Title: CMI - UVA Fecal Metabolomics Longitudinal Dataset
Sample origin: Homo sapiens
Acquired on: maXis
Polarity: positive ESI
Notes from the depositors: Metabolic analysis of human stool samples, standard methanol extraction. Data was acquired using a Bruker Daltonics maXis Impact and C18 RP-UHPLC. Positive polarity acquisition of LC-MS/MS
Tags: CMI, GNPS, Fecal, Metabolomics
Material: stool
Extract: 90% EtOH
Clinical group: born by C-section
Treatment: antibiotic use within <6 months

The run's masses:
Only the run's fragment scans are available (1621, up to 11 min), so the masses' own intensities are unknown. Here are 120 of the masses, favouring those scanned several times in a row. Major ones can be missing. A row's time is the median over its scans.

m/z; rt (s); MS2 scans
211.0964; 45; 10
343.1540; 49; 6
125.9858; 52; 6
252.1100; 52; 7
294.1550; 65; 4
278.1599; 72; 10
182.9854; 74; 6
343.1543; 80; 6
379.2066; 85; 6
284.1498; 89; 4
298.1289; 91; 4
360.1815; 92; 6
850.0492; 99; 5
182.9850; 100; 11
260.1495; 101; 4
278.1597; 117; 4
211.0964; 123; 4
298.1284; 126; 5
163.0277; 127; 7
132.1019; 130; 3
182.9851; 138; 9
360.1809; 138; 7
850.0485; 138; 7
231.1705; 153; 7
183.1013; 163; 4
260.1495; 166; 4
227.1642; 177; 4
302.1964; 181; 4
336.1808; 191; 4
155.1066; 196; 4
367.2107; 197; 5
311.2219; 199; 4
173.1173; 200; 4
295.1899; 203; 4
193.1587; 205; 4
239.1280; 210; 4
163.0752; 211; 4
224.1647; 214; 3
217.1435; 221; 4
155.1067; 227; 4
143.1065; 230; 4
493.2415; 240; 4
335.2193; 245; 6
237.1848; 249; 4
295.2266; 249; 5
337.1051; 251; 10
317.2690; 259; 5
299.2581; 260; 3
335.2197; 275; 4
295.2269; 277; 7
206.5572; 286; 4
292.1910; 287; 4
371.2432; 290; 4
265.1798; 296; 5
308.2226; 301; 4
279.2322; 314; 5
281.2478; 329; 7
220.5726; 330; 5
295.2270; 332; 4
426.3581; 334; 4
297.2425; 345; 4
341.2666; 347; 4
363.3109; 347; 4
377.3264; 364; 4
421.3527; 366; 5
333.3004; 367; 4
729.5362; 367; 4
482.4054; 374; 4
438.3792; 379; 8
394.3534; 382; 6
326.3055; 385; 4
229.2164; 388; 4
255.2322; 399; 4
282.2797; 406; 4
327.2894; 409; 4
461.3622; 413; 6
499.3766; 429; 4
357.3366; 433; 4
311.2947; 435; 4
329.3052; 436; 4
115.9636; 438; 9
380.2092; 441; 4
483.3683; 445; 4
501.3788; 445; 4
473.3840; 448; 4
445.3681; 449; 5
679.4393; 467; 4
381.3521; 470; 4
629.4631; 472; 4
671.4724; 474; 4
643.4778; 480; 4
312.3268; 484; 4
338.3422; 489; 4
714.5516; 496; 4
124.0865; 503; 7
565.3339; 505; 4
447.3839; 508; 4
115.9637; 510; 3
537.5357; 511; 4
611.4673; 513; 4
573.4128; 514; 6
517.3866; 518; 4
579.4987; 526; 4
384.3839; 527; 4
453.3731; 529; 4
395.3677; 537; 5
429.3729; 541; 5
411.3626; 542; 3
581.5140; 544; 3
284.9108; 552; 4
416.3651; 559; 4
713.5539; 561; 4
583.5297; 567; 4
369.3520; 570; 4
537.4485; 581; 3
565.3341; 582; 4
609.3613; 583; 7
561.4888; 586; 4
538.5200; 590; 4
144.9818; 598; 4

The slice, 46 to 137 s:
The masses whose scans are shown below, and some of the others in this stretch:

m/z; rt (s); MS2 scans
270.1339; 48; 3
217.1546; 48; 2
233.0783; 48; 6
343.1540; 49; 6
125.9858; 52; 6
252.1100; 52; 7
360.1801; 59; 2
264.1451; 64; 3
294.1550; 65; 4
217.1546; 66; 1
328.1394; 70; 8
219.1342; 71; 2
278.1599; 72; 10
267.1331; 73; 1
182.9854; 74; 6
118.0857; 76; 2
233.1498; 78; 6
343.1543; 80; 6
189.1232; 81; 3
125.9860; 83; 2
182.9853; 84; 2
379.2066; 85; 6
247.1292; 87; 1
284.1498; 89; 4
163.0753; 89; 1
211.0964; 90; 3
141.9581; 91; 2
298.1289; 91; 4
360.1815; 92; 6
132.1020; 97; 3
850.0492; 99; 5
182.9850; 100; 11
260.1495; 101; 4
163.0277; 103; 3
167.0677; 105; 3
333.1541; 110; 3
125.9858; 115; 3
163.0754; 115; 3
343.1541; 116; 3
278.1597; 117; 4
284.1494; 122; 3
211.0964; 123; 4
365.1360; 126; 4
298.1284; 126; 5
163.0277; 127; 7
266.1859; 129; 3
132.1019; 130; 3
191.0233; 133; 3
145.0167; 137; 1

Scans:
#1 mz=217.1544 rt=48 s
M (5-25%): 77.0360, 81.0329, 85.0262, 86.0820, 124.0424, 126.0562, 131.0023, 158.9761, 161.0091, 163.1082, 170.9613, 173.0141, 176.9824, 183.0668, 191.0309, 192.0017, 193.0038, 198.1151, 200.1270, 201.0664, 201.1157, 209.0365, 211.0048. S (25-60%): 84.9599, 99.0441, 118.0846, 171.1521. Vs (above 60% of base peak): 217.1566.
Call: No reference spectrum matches. No formula scored well. Mass differences fit NH3 to 200.1270. Fragments with one fitting formula: 99.0441 C5H7O2+, 81.0329 C5H5O+.

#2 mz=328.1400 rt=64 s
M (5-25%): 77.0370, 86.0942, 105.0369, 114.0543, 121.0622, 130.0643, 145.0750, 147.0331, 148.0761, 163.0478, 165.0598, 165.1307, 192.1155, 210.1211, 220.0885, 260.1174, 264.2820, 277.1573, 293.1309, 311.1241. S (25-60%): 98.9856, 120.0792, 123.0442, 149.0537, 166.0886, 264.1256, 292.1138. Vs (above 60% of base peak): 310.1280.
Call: The ion is C15H22NO7+. A better scan would help confirm this. Some main peaks are unassigned, so the spectrum may be mixed.

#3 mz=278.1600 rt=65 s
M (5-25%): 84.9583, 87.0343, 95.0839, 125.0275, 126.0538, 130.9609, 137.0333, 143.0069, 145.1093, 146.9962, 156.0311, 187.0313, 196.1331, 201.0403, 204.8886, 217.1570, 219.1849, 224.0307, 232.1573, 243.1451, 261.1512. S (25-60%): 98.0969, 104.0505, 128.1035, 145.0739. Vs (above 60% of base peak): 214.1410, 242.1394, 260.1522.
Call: The ion is C12H24NO6+.

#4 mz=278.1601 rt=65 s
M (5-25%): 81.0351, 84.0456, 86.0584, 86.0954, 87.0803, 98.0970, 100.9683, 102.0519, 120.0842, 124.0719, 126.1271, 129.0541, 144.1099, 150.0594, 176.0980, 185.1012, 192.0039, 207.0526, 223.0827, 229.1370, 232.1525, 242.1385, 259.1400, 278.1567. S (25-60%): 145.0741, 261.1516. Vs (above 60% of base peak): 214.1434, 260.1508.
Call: Tentative composition C12H24NO6+.

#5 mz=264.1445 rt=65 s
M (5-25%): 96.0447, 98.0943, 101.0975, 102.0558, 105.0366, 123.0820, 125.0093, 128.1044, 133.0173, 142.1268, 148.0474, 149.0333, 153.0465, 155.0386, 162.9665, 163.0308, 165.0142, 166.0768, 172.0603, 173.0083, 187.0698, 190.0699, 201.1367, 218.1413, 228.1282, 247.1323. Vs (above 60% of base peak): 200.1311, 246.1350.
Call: Tentative composition C11H22NO6+. Some main peaks are unassigned, so the spectrum may be mixed.

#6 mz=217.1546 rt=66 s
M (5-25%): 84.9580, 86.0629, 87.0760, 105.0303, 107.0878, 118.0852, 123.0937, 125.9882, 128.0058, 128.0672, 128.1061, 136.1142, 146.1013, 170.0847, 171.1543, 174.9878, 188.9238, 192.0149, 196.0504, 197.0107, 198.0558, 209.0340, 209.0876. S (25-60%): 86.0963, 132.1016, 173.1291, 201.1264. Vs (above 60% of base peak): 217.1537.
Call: Tentative composition C10H21N2O3+.

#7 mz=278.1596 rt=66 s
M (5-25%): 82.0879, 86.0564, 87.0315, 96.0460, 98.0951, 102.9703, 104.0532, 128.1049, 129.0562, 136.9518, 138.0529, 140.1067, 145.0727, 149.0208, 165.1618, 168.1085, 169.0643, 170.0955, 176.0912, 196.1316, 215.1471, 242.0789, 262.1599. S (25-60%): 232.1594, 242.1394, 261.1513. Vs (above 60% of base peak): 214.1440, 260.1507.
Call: Tentative composition C12H24NO6+. A better scan would help confirm this.

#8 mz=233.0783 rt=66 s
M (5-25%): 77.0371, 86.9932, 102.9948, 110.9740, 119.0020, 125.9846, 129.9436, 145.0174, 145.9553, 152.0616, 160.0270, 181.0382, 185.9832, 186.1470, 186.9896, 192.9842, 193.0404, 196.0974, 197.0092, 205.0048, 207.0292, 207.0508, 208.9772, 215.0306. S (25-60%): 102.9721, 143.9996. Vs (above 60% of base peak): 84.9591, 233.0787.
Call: The ion is C11H14NaO4+. Another ion of the same compound would help confirm this. Some main peaks are unassigned, so the spectrum may be mixed.

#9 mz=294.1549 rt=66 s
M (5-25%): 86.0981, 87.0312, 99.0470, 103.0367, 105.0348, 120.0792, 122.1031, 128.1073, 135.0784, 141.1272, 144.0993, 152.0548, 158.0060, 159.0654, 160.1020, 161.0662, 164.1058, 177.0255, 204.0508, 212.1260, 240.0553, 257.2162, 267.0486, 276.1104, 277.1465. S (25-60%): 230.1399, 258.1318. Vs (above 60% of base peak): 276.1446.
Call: Likely formula C12H23NO7 ([M+H]+, ion C12H24NO7+).

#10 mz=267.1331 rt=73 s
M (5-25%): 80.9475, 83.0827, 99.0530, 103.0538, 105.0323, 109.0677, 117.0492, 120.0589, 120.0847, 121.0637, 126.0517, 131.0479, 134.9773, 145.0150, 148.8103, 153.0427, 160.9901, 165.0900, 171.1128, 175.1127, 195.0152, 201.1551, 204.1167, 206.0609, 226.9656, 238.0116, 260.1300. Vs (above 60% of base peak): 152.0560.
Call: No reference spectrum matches. No formula scored well. Fragments with one fitting formula: 171.1128 C8H15N2O2+, 103.0538 C8H7+.

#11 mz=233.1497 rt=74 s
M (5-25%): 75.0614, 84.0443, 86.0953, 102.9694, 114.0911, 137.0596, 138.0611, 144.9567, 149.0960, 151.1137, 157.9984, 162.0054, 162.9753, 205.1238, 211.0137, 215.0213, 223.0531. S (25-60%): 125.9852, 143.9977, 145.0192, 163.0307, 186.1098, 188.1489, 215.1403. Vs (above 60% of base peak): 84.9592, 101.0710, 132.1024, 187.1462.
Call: Tentative composition C10H21N2O4+.

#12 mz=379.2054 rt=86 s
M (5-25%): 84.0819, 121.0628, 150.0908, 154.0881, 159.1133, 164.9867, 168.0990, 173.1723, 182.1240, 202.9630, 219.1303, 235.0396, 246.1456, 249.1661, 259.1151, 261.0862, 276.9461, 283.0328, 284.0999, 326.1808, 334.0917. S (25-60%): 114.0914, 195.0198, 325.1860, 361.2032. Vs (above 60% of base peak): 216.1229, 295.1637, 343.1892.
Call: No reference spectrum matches. No formula scored well. Fragments with one fitting formula: 150.0908 C9H12NO+, 114.0914 C6H12NO+.

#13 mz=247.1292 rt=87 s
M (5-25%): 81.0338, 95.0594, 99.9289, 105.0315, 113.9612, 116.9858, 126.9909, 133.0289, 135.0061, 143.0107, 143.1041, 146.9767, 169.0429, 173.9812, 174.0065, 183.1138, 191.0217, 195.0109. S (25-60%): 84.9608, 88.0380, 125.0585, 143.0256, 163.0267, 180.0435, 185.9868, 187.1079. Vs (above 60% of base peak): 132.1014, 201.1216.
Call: Tentative composition C10H19N2O5+. Some main peaks are unassigned, so the spectrum may be mixed.

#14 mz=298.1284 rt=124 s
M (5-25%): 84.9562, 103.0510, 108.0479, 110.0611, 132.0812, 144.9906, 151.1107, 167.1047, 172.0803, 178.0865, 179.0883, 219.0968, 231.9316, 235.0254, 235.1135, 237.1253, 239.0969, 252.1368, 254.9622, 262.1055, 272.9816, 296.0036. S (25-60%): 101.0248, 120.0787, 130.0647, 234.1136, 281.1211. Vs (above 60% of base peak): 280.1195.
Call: Tentative composition C14H20NO6+.

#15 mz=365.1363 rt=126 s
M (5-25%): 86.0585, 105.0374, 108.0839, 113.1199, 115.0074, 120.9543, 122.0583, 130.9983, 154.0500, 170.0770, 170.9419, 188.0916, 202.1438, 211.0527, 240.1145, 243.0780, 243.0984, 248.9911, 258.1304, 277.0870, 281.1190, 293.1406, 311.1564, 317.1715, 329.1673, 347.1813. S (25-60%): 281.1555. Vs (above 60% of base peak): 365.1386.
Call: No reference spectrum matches. No formula scored well. Fragments with one fitting formula: 154.0500 C7H8NO3+.

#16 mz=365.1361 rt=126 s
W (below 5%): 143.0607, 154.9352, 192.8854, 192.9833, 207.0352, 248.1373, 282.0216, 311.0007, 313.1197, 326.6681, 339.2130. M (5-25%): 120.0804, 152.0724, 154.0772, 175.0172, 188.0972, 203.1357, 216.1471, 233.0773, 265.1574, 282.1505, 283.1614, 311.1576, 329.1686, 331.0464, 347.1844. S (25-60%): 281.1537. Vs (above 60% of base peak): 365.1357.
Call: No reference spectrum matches. No formula scored well. Fragments with one fitting formula: 120.0804 C8H10N+. Commonly read as 120.0804 (phenylalanine immonium), though other structures fit.

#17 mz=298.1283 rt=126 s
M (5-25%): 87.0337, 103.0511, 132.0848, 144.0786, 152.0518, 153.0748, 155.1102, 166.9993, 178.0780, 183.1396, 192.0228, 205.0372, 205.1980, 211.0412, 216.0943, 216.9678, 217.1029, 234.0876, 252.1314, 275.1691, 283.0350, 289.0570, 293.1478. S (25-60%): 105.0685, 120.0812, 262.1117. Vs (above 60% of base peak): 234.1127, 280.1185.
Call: Tentative composition C14H20NO6+.

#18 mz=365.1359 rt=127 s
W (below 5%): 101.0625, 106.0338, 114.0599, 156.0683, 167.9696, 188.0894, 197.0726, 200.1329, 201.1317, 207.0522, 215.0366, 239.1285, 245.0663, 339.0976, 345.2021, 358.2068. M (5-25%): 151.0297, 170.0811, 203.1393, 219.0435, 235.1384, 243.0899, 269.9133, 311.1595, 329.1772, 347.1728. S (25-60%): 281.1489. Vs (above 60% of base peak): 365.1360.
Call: Tentative composition C20H22NaO5+. A better scan would help confirm this.

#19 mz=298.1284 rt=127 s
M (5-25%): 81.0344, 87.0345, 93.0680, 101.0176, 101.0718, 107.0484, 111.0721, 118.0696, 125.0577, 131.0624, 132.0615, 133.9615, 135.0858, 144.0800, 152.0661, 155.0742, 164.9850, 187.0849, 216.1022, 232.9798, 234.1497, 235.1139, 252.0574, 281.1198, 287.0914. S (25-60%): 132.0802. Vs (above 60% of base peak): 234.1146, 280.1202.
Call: The ion is C14H20NO6+. A better scan would help confirm this.

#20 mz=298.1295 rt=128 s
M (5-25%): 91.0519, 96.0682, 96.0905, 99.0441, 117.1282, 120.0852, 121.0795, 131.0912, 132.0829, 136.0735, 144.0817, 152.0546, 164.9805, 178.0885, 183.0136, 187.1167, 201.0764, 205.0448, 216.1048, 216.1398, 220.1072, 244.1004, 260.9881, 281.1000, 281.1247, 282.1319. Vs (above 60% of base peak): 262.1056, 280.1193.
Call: The ion is C14H20NO6+. A better scan would help confirm this.

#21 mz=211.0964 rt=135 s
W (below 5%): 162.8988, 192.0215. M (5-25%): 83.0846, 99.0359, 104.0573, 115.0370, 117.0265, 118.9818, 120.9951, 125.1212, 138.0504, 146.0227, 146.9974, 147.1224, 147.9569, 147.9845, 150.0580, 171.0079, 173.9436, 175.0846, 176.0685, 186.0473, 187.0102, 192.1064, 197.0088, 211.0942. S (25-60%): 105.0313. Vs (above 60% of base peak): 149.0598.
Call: Likely formula C11H14O4 ([M+H]+, ion C11H15O4+). Estimated probability 0.83.
Peak assignments: 83.0846 C6H11+; 149.0598 C9H9O2+ loss of C2H6O2; 211.0942 C11H15O4+ (precursor)
Chance of each structure for C11H14O4 [M+H]+: 2-(2-Hydroxyethoxy)ethyl benzoate, O=C(OCCOCCO)c1ccccc1, p=0.38; something else, p=0.62

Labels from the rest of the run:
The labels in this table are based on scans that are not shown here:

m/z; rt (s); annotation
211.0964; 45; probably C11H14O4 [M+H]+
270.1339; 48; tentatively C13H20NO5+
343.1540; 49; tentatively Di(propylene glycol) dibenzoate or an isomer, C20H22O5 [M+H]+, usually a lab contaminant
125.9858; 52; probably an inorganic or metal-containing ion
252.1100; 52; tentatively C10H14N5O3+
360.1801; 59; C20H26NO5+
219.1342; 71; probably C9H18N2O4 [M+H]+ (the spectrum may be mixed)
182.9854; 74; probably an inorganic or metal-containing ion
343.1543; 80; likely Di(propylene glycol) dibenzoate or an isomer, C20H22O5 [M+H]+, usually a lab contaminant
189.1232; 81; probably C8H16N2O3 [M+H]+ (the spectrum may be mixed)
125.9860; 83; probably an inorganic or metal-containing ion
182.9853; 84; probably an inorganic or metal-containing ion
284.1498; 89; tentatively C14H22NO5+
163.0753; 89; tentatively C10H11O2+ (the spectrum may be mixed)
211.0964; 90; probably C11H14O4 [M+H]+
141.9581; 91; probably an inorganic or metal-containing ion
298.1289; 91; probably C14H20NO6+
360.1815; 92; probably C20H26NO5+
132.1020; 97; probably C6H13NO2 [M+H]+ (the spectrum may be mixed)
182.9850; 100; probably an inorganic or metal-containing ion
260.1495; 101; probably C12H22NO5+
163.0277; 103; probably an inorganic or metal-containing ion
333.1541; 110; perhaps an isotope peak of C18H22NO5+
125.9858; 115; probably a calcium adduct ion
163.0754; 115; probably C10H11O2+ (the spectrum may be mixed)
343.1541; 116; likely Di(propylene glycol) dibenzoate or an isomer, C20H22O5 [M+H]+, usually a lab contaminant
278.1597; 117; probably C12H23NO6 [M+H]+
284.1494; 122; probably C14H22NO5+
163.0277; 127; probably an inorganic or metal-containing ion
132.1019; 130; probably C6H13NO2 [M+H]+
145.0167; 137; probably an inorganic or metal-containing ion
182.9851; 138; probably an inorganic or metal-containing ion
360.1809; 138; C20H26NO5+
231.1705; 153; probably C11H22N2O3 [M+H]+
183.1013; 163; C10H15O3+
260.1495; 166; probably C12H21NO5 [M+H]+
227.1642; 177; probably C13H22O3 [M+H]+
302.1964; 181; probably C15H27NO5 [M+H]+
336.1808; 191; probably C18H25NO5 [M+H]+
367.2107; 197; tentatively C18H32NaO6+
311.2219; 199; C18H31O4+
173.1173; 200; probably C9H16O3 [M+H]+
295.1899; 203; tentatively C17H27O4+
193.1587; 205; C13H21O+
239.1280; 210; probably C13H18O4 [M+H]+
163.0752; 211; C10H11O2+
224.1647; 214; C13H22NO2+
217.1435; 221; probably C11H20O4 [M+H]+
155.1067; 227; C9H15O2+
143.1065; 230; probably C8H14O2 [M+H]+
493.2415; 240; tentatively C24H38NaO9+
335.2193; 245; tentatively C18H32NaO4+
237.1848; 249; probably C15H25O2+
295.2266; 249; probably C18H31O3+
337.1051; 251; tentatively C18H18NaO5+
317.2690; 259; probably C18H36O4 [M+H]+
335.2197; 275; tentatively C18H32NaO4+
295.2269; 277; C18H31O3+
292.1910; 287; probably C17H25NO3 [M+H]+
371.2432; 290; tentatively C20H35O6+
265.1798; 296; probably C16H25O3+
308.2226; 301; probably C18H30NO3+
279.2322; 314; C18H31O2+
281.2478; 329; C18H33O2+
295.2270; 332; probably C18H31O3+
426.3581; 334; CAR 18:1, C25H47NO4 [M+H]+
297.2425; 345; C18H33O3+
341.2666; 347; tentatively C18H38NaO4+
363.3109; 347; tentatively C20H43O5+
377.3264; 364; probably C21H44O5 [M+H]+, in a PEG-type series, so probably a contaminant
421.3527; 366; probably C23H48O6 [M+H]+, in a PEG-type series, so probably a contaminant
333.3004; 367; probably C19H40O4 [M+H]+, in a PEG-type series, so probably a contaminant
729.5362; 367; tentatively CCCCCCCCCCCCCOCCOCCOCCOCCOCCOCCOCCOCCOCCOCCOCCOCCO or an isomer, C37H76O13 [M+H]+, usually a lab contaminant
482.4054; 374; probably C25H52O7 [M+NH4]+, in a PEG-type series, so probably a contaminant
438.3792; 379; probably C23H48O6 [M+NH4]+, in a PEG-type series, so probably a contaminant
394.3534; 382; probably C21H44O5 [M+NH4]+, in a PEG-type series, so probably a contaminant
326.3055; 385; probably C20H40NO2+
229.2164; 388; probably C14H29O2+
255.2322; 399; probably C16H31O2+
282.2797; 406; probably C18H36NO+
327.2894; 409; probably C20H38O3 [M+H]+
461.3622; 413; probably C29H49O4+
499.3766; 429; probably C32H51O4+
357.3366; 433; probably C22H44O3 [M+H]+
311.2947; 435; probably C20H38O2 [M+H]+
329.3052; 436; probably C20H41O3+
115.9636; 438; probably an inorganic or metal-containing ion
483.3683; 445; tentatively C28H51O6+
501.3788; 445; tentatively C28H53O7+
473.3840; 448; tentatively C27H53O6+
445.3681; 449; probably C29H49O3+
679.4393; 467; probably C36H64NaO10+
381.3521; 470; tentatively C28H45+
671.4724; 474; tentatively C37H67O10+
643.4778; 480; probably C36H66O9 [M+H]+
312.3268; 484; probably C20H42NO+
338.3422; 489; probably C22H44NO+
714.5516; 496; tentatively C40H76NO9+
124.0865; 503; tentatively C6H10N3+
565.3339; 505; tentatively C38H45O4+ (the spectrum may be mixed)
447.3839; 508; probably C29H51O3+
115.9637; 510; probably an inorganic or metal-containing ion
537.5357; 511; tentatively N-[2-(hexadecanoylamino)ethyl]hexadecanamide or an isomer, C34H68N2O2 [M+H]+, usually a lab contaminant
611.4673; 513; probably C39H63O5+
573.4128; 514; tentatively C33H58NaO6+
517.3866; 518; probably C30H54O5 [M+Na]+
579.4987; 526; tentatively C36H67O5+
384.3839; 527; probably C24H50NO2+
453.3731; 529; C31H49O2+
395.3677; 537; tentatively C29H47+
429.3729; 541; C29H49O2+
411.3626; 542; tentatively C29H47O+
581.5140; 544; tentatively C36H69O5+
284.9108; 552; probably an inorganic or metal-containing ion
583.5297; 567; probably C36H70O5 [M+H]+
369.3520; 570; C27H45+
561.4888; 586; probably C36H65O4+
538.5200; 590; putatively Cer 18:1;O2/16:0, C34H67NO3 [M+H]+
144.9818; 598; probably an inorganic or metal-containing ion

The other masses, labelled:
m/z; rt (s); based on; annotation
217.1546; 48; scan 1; unknown
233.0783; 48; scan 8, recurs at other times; probably C11H14NaO4+ (the spectrum may be mixed) (perhaps background, or a peak's tail)
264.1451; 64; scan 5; tentatively C11H22NO6+ (the spectrum may be mixed)
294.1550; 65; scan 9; probably C12H23NO7 [M+H]+
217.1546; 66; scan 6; tentatively C10H21N2O3+
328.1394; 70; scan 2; probably C15H22NO7+ (the spectrum may be mixed)
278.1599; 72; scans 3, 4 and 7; probably C12H24NO6+
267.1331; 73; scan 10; unknown
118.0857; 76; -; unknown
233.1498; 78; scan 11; tentatively C10H21N2O4+
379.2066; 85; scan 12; unknown
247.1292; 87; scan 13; tentatively C10H19N2O5+ (the spectrum may be mixed)
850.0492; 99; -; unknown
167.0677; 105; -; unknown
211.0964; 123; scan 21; probably C11H14O4 [M+H]+
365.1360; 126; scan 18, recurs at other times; tentatively C20H22NaO5+ (perhaps background, or a peak's tail)
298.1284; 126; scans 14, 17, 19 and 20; tentatively C14H20NO6+
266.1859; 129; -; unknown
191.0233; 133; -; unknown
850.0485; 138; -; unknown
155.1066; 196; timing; probably [M+H-H2O]+ of the molecule that gives 173.1173 (C9H16O3)
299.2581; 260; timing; probably [M+H-H2O]+ of the molecule that gives 317.2690 (C18H36O4)
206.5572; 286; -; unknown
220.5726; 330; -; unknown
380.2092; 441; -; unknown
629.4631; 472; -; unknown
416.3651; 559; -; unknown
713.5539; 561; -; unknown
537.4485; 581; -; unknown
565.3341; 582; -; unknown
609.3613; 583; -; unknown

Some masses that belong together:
- At 200 s, 2 masses probably come from one molecule, C9H16O3: 173.1173 [M+H]+ and 155.1066 [M+H-H2O]+.
- At 259 s, 2 masses probably come from one molecule, C18H36O4: 317.2690 [M+H]+ and 299.2581 [M+H-H2O]+.